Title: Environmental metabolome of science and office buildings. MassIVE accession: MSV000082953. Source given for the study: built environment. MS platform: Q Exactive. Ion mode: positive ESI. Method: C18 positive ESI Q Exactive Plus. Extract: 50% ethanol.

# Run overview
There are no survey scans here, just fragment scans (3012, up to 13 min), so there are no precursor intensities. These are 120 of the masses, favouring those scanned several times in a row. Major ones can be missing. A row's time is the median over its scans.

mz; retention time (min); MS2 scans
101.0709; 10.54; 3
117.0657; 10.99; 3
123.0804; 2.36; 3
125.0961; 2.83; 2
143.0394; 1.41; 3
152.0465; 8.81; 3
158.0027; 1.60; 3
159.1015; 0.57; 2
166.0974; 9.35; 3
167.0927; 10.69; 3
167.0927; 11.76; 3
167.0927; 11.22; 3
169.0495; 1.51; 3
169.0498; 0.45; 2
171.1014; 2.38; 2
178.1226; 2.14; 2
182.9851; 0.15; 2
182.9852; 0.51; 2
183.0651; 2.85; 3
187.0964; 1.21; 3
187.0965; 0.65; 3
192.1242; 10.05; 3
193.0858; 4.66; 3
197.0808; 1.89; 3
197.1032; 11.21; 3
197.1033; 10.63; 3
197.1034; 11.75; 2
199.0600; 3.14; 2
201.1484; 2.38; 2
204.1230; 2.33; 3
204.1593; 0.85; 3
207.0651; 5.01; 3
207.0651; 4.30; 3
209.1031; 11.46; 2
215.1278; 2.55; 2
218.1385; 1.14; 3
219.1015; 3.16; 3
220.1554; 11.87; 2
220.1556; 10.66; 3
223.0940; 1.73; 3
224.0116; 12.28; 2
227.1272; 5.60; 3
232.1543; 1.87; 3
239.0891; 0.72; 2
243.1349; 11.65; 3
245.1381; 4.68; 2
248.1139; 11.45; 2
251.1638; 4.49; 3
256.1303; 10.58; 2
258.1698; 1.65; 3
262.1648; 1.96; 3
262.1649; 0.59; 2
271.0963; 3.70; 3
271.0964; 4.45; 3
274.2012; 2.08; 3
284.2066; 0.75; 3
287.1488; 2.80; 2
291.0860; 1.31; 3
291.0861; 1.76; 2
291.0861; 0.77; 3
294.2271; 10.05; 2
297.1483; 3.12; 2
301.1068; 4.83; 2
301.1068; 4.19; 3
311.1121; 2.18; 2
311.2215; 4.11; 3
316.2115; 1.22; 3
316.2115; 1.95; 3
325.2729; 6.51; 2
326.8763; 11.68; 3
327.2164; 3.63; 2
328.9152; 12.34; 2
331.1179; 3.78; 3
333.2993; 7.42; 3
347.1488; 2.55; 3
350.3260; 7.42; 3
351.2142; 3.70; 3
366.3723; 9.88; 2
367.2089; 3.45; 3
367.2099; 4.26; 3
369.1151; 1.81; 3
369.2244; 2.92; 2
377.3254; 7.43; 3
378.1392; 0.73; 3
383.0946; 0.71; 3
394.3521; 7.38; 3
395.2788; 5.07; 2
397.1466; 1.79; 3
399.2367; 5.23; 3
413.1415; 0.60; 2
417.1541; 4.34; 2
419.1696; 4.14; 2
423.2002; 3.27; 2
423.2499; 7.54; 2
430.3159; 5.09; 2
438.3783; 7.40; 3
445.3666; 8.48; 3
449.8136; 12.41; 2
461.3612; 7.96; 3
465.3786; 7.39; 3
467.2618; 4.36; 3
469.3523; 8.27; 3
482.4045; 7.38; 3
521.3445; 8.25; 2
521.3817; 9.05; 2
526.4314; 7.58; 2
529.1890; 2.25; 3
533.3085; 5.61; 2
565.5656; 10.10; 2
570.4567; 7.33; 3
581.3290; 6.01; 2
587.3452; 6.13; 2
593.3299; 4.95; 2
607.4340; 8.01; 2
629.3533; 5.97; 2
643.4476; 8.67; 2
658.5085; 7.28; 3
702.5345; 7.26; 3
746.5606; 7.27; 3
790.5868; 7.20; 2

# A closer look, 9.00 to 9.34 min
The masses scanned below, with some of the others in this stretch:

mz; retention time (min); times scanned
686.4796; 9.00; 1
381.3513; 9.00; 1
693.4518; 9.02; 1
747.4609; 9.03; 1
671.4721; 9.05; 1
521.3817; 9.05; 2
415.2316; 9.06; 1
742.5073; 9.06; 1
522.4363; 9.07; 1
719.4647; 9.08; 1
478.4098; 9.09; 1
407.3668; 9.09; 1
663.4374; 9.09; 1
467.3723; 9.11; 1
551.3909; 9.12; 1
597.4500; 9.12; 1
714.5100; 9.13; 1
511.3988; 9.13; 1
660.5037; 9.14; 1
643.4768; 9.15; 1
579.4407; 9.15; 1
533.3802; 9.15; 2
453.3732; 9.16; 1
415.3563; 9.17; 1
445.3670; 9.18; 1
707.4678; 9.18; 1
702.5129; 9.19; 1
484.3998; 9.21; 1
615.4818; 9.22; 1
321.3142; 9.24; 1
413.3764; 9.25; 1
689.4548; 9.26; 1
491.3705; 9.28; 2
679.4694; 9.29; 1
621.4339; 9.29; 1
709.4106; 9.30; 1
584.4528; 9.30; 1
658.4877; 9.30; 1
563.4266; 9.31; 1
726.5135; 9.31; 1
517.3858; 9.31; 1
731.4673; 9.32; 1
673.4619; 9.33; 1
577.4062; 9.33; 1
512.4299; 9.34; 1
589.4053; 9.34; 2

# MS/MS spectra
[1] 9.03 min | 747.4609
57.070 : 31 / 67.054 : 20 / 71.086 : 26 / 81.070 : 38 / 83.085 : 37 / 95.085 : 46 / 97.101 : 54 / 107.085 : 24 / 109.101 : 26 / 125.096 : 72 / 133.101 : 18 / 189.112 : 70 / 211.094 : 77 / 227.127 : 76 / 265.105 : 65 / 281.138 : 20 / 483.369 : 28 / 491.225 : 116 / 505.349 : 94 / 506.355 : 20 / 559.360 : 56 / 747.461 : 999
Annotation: Low-mass fragments fit 133.101 C10H13+, 109.101 C8H13+, 107.085 C8H11+, 97.101 C7H13+, 95.085 C7H11+, 83.085 C6H11+, 81.070 C6H9+, 71.086 C5H11+, 67.054 C5H7+, 57.070 C4H9+.

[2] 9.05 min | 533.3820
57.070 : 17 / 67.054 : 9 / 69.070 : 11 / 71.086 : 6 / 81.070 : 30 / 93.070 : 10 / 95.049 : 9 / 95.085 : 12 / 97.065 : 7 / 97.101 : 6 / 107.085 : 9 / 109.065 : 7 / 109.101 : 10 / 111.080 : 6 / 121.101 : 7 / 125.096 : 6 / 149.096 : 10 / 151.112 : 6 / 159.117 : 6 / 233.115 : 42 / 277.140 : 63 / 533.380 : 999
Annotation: C30H54NaO6+; most likely C30H54O6 as [M+Na]+. No structure assigned.
Assigned peaks:
533.380 = C30H54NaO6+ (precursor)
277.140 = C14H22NaO4+
233.115 = C12H18NaO3+
159.117 = C12H15+
151.112 = C10H15O+
149.096 = C10H13O+
111.080 = C7H11O+
109.101 = C8H13+
109.065 = C7H9O+
107.085 = C8H11+
97.101 = C7H13+
97.065 = C6H9O+
95.085 = C7H11+
95.049 = C6H7O+
93.070 = C7H9+
81.070 = C6H9+
71.086 = C5H11+
69.070 = C5H9+
67.054 = C5H7+
57.070 = C4H9+

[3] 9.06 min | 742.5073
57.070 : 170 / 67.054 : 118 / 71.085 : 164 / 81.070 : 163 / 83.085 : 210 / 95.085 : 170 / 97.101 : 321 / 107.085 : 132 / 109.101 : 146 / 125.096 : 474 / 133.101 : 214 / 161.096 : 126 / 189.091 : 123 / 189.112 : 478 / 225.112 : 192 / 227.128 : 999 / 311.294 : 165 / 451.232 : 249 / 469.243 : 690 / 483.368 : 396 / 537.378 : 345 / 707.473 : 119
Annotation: Low-mass fragments fit 133.101 C10H13+, 109.101 C8H13+, 107.085 C8H11+, 97.101 C7H13+, 95.085 C7H11+, 83.085 C6H11+, 81.070 C6H9+, 71.085 C5H11+, 67.054 C5H7+, 57.070 C4H9+. Tentative formulas, best first: C40H72NO11+, score 0.28.

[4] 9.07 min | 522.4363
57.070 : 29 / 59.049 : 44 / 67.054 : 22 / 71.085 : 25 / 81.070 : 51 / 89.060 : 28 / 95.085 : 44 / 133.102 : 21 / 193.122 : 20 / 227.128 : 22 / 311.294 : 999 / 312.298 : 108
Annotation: The ion is C28H60NO7+. Some main peaks are unassigned, so the spectrum may be mixed.

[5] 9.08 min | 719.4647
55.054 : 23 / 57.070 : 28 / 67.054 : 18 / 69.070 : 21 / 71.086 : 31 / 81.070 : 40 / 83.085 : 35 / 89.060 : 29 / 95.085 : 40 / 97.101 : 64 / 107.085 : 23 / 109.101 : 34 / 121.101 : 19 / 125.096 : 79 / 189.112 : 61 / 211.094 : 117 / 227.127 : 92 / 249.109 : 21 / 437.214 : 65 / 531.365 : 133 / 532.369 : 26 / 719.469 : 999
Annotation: Low-mass fragments fit 109.101 C8H13+, 107.085 C8H11+, 97.101 C7H13+, 95.085 C7H11+, 89.060 C4H9O2+, 83.085 C6H11+, 81.070 C6H9+, 71.086 C5H11+, 69.070 C5H9+, 67.054 C5H7+, 57.070 C4H9+, 55.054 C4H7+. Commonly read as 89.060 (polyethylene glycol unit), though other structures fit.

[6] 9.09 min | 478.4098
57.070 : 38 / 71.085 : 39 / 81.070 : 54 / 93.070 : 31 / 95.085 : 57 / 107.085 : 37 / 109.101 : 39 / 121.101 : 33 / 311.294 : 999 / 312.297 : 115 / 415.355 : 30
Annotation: C26H56NO6+; most likely C26H52O6 as [M+NH4]+. No structure assigned. Some main peaks are unassigned, so the spectrum may be mixed.

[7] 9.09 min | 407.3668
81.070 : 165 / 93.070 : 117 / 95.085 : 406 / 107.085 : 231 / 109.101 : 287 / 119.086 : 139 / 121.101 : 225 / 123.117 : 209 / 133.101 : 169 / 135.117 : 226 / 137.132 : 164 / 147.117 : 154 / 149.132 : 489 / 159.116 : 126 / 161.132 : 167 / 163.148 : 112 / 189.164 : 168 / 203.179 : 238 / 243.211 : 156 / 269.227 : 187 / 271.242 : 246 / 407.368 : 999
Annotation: The ion is C30H47+.
Assigned peaks:
407.368 = C30H47+ (precursor)
271.242 = C20H31+ (loss of C10H16)
269.227 = C20H29+ (loss of C10H18)
243.211 = C18H27+ (loss of C12H20)
203.179 = C15H23+
189.164 = C14H21+
163.148 = C12H19+
161.132 = C12H17+
159.116 = C12H15+
149.132 = C11H17+
147.117 = C11H15+
137.132 = C10H17+
135.117 = C10H15+
133.101 = C10H13+
123.117 = C9H15+
119.086 = C9H11+
109.101 = C8H13+
107.085 = C8H11+
95.085 = C7H11+
93.070 = C7H9+
81.070 = C6H9+

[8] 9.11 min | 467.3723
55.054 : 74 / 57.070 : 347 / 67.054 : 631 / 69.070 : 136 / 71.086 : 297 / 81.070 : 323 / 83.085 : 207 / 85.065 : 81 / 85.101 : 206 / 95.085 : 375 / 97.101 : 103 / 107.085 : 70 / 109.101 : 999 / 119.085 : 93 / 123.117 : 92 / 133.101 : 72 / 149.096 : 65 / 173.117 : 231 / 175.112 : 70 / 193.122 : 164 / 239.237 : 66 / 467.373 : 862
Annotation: Best ion formula, uncertain: C28H51O5+.
Assigned peaks:
467.373 = C28H51O5+ (precursor)
239.237 = C16H31O+
193.122 = C12H17O2+
175.112 = C12H15O+
173.117 = C9H17O3+
149.096 = C10H13O+
133.101 = C10H13+
123.117 = C9H15+
119.085 = C9H11+
109.101 = C8H13+
107.085 = C8H11+
97.101 = C7H13+
95.085 = C7H11+
85.101 = C6H13+
85.065 = C5H9O+
83.085 = C6H11+
81.070 = C6H9+
71.086 = C5H11+
69.070 = C5H9+
67.054 = C5H7+
57.070 = C4H9+
55.054 = C4H7+

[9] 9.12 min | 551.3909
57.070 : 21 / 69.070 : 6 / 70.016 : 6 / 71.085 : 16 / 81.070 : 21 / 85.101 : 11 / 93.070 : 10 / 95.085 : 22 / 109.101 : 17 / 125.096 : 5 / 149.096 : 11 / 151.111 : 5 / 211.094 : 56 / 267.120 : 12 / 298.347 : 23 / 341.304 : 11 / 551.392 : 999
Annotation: Best ion formula, uncertain: C30H56NaO7+.
Assigned peaks:
551.392 = C30H56NaO7+ (precursor)
341.304 = C21H41O3+
267.120 = C12H20NaO5+
211.094 = C9H16NaO4+
151.111 = C10H15O+
149.096 = C10H13O+
109.101 = C8H13+
95.085 = C7H11+
93.070 = C7H9+
85.101 = C6H13+
81.070 = C6H9+
71.085 = C5H11+
69.070 = C5H9+
57.070 = C4H9+

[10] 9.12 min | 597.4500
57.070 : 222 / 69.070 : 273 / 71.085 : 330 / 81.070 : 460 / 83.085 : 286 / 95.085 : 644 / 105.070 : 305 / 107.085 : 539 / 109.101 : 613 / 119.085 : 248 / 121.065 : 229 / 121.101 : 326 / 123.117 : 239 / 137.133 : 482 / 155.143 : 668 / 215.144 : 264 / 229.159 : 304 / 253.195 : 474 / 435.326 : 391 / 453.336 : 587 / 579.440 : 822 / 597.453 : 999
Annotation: Best ion formula, uncertain: C38H61O5+. This ion alone may not settle the call.
Assigned peaks:
597.453 = C38H61O5+ (precursor)
579.440 = C38H59O4+ (loss of H2O)
453.336 = C30H45O3+ (loss of C8H16O2)
435.326 = C30H43O2+ (loss of C8H18O3)
253.195 = C19H25+
229.159 = C16H21O+
215.144 = C15H19O+
155.143 = C10H19O+
137.133 = C10H17+
123.117 = C9H15+
121.065 = C8H9O+
119.085 = C9H11+
109.101 = C8H13+
107.085 = C8H11+
105.070 = C8H9+
95.085 = C7H11+
83.085 = C6H11+
81.070 = C6H9+
71.085 = C5H11+
69.070 = C5H9+
57.070 = C4H9+

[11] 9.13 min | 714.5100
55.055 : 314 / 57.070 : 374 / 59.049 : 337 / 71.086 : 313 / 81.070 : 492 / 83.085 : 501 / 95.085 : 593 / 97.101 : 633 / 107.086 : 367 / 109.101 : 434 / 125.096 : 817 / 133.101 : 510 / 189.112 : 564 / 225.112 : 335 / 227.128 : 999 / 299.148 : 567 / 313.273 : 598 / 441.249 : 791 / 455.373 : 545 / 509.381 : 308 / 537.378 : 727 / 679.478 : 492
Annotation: Low-mass fragments fit 133.101 C10H13+, 109.101 C8H13+, 107.086 C8H11+, 97.101 C7H13+, 95.085 C7H11+, 83.085 C6H11+, 81.070 C6H9+, 71.086 C5H11+, 59.049 C3H7O+, 57.070 C4H9+, 55.055 C4H7+.

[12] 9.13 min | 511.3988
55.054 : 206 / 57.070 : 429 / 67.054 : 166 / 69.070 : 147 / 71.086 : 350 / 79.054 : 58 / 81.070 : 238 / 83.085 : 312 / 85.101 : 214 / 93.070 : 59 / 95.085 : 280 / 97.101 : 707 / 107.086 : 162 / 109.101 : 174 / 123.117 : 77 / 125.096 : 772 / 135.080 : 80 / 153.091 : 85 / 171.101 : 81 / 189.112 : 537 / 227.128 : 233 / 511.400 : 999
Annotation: Appears at about the same time as scan 2, and the two masses fit one molecule, C30H54O6, as [M+Na]+ there and [M+H]+ here. That would make the ion C30H55O6+.
Assigned peaks:
511.400 = C30H55O6+ (precursor)
227.128 = C12H19O4+
189.112 = C9H17O4+
171.101 = C9H15O3+
153.091 = C9H13O2+
135.080 = C9H11O+
123.117 = C9H15+
109.101 = C8H13+
107.086 = C8H11+
97.101 = C7H13+
95.085 = C7H11+
93.070 = C7H9+
85.101 = C6H13+
83.085 = C6H11+
81.070 = C6H9+
79.054 = C6H7+
71.086 = C5H11+
69.070 = C5H9+
67.054 = C5H7+
57.070 = C4H9+
55.054 = C4H7+

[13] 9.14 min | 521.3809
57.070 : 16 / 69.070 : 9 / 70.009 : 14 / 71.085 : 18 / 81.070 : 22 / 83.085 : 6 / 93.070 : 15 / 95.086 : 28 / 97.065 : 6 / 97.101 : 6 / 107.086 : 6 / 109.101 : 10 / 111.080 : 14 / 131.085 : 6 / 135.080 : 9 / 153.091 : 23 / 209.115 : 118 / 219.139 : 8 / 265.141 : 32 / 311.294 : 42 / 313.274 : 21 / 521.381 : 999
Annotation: Best ion formula, uncertain: C29H54NaO6+.
Assigned peaks:
521.381 = C29H54NaO6+ (precursor)
313.274 = C19H37O3+
311.294 = C20H39O2+
265.141 = C13H22NaO4+
219.139 = C14H19O2+
209.115 = C10H18NaO3+
153.091 = C9H13O2+
135.080 = C9H11O+
131.085 = C10H11+
111.080 = C7H11O+
109.101 = C8H13+
107.086 = C8H11+
97.101 = C7H13+
97.065 = C6H9O+
95.086 = C7H11+
93.070 = C7H9+
83.085 = C6H11+
81.070 = C6H9+
71.085 = C5H11+
69.070 = C5H9+
57.070 = C4H9+

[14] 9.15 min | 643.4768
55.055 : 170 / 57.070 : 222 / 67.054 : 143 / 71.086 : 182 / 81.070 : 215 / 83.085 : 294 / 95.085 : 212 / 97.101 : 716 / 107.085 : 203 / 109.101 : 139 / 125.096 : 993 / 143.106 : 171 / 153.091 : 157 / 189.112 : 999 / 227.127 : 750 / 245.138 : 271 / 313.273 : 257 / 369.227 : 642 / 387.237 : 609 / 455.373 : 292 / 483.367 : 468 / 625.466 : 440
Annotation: C36H67O9+; most likely C36H66O9 as [M+H]+. No structure assigned.
Assigned peaks:
625.466 = C36H65O8+ (loss of H2O)
483.367 = C28H51O6+ (loss of C8H16O3)
455.373 = C27H51O5+ (loss of C9H16O4)
387.237 = C20H35O7+
369.227 = C20H33O6+
313.273 = C19H37O3+
245.138 = C12H21O5+
227.127 = C12H19O4+
189.112 = C9H17O4+
153.091 = C9H13O2+
143.106 = C8H15O2+
109.101 = C8H13+
107.085 = C8H11+
97.101 = C7H13+
95.085 = C7H11+
83.085 = C6H11+
81.070 = C6H9+
71.086 = C5H11+
67.054 = C5H7+
57.070 = C4H9+
55.055 = C4H7+

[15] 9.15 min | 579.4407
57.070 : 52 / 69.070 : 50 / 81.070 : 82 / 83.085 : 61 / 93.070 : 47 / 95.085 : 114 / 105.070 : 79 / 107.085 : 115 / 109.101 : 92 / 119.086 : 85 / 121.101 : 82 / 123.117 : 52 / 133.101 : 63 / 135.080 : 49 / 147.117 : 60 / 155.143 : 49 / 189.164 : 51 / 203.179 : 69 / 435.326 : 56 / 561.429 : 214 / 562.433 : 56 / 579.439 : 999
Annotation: The ion is C38H59O4+.
Assigned peaks:
579.439 = C38H59O4+ (precursor)
561.429 = C38H57O3+ (loss of H2O)
435.326 = C30H43O2+ (loss of C8H16O2)
203.179 = C15H23+
189.164 = C14H21+
155.143 = C10H19O+
147.117 = C11H15+
135.080 = C9H11O+
133.101 = C10H13+
123.117 = C9H15+
119.086 = C9H11+
109.101 = C8H13+
107.085 = C8H11+
105.070 = C8H9+
95.085 = C7H11+
93.070 = C7H9+
83.085 = C6H11+
81.070 = C6H9+
69.070 = C5H9+
57.070 = C4H9+

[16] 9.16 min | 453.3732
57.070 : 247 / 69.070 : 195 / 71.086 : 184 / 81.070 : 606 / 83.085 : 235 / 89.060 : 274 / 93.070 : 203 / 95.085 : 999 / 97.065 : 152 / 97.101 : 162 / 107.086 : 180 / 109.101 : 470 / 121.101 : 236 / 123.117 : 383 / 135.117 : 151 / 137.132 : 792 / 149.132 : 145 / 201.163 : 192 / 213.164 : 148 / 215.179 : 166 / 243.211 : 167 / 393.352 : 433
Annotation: The ion is C31H49O2+.
Assigned peaks:
393.352 = C29H45+ (loss of C2H4O2)
243.211 = C18H27+
215.179 = C16H23+
213.164 = C16H21+
201.163 = C15H21+
149.132 = C11H17+
137.132 = C10H17+
135.117 = C10H15+
123.117 = C9H15+
109.101 = C8H13+
107.086 = C8H11+
97.101 = C7H13+
97.065 = C6H9O+
95.085 = C7H11+
93.070 = C7H9+
83.085 = C6H11+
81.070 = C6H9+
71.086 = C5H11+
69.070 = C5H9+
57.070 = C4H9+

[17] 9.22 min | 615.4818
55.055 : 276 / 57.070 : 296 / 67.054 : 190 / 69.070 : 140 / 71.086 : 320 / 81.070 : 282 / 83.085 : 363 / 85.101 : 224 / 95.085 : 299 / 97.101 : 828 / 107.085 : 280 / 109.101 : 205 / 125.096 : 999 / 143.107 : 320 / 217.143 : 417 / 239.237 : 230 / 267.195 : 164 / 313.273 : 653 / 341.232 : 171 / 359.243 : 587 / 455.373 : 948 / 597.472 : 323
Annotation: Best ion formula, uncertain: C35H67O8+.
Assigned peaks:
597.472 = C35H65O7+ (loss of H2O)
455.373 = C27H51O5+ (loss of C8H16O3)
359.243 = C19H35O6+
341.232 = C19H33O5+
313.273 = C19H37O3+
267.195 = C16H27O3+
239.237 = C16H31O+
217.143 = C11H21O4+
143.107 = C8H15O2+
109.101 = C8H13+
107.085 = C8H11+
97.101 = C7H13+
95.085 = C7H11+
85.101 = C6H13+
83.085 = C6H11+
81.070 = C6H9+
71.086 = C5H11+
69.070 = C5H9+
67.054 = C5H7+
57.070 = C4H9+
55.055 = C4H7+

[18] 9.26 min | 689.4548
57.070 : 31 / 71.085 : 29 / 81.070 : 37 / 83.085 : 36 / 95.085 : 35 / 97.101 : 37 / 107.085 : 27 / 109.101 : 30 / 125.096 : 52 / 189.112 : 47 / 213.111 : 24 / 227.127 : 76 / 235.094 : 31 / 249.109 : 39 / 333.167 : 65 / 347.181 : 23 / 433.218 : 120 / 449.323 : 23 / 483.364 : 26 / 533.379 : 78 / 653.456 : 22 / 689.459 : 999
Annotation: Low-mass fragments fit 109.101 C8H13+, 107.085 C8H11+, 97.101 C7H13+, 95.085 C7H11+, 83.085 C6H11+, 81.070 C6H9+, 71.085 C5H11+, 57.070 C4H9+.

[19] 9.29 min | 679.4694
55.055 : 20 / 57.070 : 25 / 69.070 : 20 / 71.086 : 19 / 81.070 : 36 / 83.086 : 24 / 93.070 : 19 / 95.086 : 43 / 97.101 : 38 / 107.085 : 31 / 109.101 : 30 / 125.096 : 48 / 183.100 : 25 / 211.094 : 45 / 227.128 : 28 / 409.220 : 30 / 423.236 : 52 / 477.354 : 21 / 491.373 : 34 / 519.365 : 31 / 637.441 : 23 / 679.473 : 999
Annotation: Low-mass fragments fit 109.101 C8H13+, 107.085 C8H11+, 97.101 C7H13+, 95.086 C7H11+, 93.070 C7H9+, 83.086 C6H11+, 81.070 C6H9+, 71.086 C5H11+, 69.070 C5H9+, 57.070 C4H9+, 55.055 C4H7+.

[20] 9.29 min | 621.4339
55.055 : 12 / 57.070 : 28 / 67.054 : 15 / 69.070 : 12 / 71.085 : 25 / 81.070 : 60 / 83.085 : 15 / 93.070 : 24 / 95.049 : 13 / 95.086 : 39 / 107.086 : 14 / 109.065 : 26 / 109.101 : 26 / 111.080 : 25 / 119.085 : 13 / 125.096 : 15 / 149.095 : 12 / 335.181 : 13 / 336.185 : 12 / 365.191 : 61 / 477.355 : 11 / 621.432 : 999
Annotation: Low-mass fragments fit 119.085 C9H11+, 111.080 C7H11O+, 109.101 C8H13+, 109.065 C7H9O+, 107.086 C8H11+, 95.086 C7H11+, 95.049 C6H7O+, 93.070 C7H9+, 83.085 C6H11+, 81.070 C6H9+, 71.085 C5H11+, 69.070 C5H9+, 67.054 C5H7+, 57.070 C4H9+, 55.055 C4H7+.

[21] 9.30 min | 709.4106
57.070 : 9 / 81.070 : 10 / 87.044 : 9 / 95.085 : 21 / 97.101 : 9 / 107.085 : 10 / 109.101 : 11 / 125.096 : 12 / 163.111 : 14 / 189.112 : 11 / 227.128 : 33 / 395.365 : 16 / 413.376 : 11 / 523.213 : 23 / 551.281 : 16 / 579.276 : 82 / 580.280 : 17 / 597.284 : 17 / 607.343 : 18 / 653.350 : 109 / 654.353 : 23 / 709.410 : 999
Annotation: Losses from the precursor: C4H8 to 653.350. Low-mass fragments fit 109.101 C8H13+, 107.085 C8H11+, 97.101 C7H13+, 95.085 C7H11+, 87.044 C4H7O2+, 81.070 C6H9+, 57.070 C4H9+. Tentative formulas, best first: C33H61N2O14+, score 0.16.

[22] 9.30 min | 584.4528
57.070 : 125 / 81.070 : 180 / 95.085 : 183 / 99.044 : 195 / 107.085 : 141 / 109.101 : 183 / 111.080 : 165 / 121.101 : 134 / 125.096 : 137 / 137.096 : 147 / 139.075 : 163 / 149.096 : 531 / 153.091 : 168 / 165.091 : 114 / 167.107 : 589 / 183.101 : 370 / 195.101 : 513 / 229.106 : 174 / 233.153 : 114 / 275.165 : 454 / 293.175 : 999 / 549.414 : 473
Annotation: Best ion formula, uncertain: C33H62NO7+.
Assigned peaks:
549.414 = C33H57O6+ (loss of H2O + NH3)
293.175 = C17H25O4+
275.165 = C17H23O3+
233.153 = C15H21O2+
229.106 = C11H17O5+
195.101 = C11H15O3+
183.101 = C10H15O3+
167.107 = C10H15O2+
165.091 = C10H13O2+
153.091 = C9H13O2+
149.096 = C10H13O+
139.075 = C8H11O2+
137.096 = C9H13O+
111.080 = C7H11O+
109.101 = C8H13+
107.085 = C8H11+
99.044 = C5H7O2+
95.085 = C7H11+
81.070 = C6H9+
57.070 = C4H9+

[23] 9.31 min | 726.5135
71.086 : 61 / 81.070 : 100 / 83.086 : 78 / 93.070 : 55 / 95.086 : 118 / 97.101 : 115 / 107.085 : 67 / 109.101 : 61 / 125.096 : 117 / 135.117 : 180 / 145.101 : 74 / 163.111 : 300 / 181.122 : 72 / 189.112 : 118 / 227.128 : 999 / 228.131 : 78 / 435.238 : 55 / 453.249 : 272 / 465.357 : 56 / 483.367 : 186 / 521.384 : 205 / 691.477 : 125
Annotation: C40H72NO10+; most likely C40H68O10 as [M+NH4]+. No structure assigned.
Assigned peaks:
691.477 = C40H67O9+ (loss of H2O + NH3)
521.384 = C31H53O6+
483.367 = C28H51O6+
465.357 = C28H49O5+
453.249 = C24H37O8+
227.128 = C12H19O4+
189.112 = C9H17O4+
181.122 = C11H17O2+
163.111 = C11H15O+
145.101 = C11H13+
135.117 = C10H15+
109.101 = C8H13+
107.085 = C8H11+
97.101 = C7H13+
95.086 = C7H11+
93.070 = C7H9+
83.086 = C6H11+
81.070 = C6H9+
71.086 = C5H11+

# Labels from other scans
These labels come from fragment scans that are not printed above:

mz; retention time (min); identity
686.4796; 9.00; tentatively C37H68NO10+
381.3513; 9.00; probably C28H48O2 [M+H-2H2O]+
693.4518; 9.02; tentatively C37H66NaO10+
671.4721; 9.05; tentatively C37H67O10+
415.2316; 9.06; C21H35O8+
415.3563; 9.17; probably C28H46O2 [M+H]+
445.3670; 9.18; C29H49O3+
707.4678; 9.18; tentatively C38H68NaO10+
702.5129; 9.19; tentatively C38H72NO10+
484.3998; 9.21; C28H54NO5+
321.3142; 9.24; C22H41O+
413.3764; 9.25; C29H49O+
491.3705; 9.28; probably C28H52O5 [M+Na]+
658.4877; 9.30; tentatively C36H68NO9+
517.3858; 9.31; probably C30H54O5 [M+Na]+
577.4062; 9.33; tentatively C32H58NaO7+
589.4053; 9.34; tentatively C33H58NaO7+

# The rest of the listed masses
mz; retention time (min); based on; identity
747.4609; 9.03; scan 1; no label
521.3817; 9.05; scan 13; tentatively C29H54NaO6+
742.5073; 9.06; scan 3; no label
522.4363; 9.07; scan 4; probably C28H60NO7+ (the spectrum may be mixed)
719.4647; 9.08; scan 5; no label
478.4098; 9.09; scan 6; probably C26H52O6 [M+NH4]+ (the spectrum may be mixed)
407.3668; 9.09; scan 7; C30H47+
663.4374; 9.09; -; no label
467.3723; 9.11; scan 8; tentatively C28H51O5+
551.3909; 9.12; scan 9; tentatively C30H56NaO7+
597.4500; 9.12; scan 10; tentatively C38H61O5+
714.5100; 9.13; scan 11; no label
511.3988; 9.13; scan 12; tentatively C30H55O6+
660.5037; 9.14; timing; probably [M+NH4]+ of the molecule that gives 643.4768 (C36H66O9)
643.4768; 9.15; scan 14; probably C36H66O9 [M+H]+
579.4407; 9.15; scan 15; C38H59O4+
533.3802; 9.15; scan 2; probably C30H54O6 [M+Na]+
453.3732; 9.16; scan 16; C31H49O2+
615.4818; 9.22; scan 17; tentatively C35H67O8+
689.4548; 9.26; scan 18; no label
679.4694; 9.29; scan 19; no label
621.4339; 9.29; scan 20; no label
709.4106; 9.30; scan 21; no label
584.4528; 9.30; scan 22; tentatively C33H62NO7+
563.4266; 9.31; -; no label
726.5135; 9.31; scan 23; probably C40H68O10 [M+NH4]+
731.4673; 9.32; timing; probably [M+Na]+ of the molecule that gives 726.5135 (C40H68O10)
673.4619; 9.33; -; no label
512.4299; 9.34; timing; probably [M+NH4]+ of the molecule that gives 517.3858 (C30H54O5)

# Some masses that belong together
- At 9.15 min, 2 masses probably come from one molecule, C36H66O9: 643.4768 [M+H]+ and 660.5037 [M+NH4]+.
- At 9.31 min, 2 masses probably come from one molecule, C40H68O10: 726.5135 [M+NH4]+ and 731.4673 [M+Na]+.
- At 9.31 min, 2 masses probably come from one molecule, C30H54O5: 517.3858 [M+Na]+ and 512.4299 [M+NH4]+.